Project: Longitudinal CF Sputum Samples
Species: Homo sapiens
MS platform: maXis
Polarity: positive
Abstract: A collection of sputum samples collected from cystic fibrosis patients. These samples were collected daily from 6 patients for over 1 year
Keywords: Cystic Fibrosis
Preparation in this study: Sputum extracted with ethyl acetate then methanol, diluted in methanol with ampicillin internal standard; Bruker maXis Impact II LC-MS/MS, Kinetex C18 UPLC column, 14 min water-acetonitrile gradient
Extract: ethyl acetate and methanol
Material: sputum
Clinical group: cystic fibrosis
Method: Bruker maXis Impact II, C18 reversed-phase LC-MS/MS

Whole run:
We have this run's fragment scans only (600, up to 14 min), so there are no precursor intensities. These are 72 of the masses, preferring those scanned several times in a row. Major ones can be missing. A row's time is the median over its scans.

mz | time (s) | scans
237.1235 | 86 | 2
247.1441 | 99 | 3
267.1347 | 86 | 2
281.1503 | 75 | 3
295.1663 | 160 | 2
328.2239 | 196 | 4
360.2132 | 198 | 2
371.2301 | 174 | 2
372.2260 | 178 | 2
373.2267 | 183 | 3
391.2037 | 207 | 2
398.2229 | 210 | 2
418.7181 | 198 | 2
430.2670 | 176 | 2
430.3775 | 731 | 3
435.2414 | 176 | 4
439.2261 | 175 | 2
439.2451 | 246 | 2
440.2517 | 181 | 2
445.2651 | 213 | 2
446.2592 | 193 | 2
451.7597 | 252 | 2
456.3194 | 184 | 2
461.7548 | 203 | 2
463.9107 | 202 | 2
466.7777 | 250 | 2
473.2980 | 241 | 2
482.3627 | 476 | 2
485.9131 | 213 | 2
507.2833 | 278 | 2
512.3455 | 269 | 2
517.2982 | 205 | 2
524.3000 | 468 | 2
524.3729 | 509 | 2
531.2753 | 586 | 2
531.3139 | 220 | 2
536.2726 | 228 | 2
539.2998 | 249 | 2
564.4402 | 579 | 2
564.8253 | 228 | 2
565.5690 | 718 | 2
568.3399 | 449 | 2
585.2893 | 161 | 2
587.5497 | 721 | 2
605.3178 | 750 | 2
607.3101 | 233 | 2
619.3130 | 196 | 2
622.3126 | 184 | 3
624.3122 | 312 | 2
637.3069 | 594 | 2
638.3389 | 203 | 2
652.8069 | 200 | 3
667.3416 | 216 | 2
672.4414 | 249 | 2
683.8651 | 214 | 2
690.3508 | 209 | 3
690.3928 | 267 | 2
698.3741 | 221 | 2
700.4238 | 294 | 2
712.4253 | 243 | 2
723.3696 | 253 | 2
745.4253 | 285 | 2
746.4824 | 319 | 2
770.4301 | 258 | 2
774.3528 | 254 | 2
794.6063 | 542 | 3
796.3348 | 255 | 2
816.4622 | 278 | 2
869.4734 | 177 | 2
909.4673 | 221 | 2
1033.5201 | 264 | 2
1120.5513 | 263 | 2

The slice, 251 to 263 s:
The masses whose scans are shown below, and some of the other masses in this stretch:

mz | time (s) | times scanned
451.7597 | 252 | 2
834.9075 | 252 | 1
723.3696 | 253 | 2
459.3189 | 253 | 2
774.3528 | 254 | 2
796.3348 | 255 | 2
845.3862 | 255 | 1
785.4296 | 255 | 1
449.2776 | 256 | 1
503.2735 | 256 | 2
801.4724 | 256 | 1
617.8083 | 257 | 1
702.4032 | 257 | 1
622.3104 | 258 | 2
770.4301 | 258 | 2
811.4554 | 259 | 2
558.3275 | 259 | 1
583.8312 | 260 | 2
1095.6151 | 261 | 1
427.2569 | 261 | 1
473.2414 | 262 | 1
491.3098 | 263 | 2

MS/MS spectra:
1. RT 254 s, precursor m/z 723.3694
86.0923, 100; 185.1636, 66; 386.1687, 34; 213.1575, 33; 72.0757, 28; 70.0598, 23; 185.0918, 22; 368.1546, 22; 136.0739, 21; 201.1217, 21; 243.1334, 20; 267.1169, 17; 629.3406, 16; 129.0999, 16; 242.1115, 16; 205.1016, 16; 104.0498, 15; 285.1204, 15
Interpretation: Low-mass fragments fit 104.0498 C7H6N+.

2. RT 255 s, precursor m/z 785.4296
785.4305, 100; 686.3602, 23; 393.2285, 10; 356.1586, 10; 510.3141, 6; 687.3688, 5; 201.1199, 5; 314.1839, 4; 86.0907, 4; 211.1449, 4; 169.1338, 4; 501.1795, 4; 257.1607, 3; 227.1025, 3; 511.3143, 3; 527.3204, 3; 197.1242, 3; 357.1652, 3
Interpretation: Low-mass fragments fit 169.1338 C9H17N2O+.

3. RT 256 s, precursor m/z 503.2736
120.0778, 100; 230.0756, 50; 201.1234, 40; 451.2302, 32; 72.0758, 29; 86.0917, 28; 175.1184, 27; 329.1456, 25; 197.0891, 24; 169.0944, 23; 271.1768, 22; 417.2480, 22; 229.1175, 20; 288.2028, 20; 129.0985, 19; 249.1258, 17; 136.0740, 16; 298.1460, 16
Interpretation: Ion formula probably C22H39N4O9+. This spectrum alone may not be enough to confirm it.
Assigned peaks: 451.2302 = C22H33N3O7+•; 329.1456 = C13H21N4O6+; 249.1258 = C18H17O+; 230.0756 = C8H12N3O5+; 229.1175 = C10H17N2O4+; 201.1234 = C9H17N2O3+; 175.1184 = C6H15N4O2+

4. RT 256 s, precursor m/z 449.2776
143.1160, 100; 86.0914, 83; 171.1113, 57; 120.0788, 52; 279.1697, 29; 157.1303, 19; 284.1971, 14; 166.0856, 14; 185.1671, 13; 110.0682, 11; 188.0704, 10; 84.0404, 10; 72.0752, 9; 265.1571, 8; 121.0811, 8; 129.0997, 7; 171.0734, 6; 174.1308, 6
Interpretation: Ion formula probably C23H37N4O5+. This scan alone may not settle the call.

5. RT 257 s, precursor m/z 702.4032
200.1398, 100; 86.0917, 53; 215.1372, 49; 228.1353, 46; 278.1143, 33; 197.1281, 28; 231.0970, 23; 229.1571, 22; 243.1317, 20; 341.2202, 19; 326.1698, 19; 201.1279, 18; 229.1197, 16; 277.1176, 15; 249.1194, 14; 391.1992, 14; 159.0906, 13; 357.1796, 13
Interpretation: Ion C31H56N7O11+, likely [M+H]+ of C31H55N7O11; structure open.
Assigned peaks: 341.2202 = C21H29N2O2+; 249.1194 = C8H17N4O5+; 229.1571 = C16H21O+; 229.1197 = C11H13N6+; 201.1279 = C14H17O+; 197.1281 = C10H17N2O2+; 159.0906 = C10H11N2+

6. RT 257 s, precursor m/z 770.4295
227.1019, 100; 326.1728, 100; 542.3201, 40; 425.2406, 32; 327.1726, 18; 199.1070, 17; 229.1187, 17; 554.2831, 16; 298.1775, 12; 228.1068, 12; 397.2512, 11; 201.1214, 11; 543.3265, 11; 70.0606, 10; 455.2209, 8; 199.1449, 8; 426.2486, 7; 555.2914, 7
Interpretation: Ion C35H60N7O12+, likely [M+H]+ of C35H59N7O12; structure open.
Assigned peaks: 554.2831 = C25H40N5O9+; 327.1726 = C24H23O+; 199.1070 = C9H15N2O3+

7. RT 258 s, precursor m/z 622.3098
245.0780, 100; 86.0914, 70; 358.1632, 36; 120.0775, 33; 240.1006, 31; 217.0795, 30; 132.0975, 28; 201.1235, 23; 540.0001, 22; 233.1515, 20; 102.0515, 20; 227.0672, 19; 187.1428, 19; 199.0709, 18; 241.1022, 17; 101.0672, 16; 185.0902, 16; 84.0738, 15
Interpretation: Ion formula probably C29H44N5O10+.
Assigned peaks: 358.1632 = C20H24NO5+; 245.0780 = C12H11N3O3+•; 241.1022 = C7H17N2O7+; 240.1006 = C15H14NO2+; 227.0672 = C12H9N3O2+•; 217.0795 = C6H11N5O4+•; 201.1235 = C9H17N2O3+; 199.0709 = C8H11N2O4+; 187.1428 = C9H19N2O2+
Ranked candidates for C29H43N5O10 [M+H]+: 0.11 CCC(C)C(NC(=O)C(CC(=O)O)NC(=O)C(N)CCC(=O)O)C(=O)NC(C(=O)NC(Cc1ccccc1)C(=O)O)C(C)C (in silico); 0.89 something else

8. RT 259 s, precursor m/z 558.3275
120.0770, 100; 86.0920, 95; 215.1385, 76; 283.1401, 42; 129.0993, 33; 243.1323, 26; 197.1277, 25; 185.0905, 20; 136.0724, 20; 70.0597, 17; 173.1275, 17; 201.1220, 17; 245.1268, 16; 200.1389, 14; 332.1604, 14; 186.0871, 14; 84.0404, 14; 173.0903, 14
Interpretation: Ion formula probably C24H44N7O8+. This spectrum alone may not be enough to confirm it.
Assigned peaks: 332.1604 = C19H24O5+•; 283.1401 = C12H19N4O4+; 245.1268 = C14H17N2O2+; 243.1323 = C11H19N2O4+; 201.1220 = C9H17N2O3+; 200.1389 = C9H18N3O2+; 197.1277 = C10H17N2O2+; 186.0871 = C7H12N3O3+; 185.0905 = C8H13N2O3+; 173.1275 = C8H17N2O2+

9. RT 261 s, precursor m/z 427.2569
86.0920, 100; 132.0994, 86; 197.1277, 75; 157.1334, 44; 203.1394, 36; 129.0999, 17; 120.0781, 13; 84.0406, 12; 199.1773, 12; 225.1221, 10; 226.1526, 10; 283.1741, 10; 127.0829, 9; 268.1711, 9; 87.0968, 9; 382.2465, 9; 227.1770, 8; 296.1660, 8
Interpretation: Ion C20H35N4O6+, likely [M+H]+ of C20H34N4O6; structure open. Class: Polypeptides.
Assigned peaks: 283.1741 = C13H23N4O3+; 225.1221 = C11H17N2O3+; 203.1394 = C9H19N2O3+; 197.1277 = C10H17N2O2+; 157.1334 = C8H17N2O+

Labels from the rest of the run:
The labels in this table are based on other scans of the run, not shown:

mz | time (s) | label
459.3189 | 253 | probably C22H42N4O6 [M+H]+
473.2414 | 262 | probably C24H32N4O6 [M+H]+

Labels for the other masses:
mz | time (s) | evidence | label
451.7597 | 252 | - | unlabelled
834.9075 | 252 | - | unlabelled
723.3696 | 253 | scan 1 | unlabelled
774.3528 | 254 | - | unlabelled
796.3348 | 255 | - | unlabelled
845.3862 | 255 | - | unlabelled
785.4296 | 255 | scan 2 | unlabelled
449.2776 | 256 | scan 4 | tentatively C23H37N4O5+
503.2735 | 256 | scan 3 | tentatively C22H39N4O9+
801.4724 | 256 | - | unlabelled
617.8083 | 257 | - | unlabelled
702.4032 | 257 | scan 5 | probably C31H55N7O11 [M+H]+
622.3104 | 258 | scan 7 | tentatively C29H44N5O10+
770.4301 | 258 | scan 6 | probably C35H59N7O12 [M+H]+
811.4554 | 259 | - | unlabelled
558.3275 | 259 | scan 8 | tentatively C24H44N7O8+
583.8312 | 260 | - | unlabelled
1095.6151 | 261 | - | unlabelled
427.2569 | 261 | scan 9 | probably C20H34N4O6 [M+H]+
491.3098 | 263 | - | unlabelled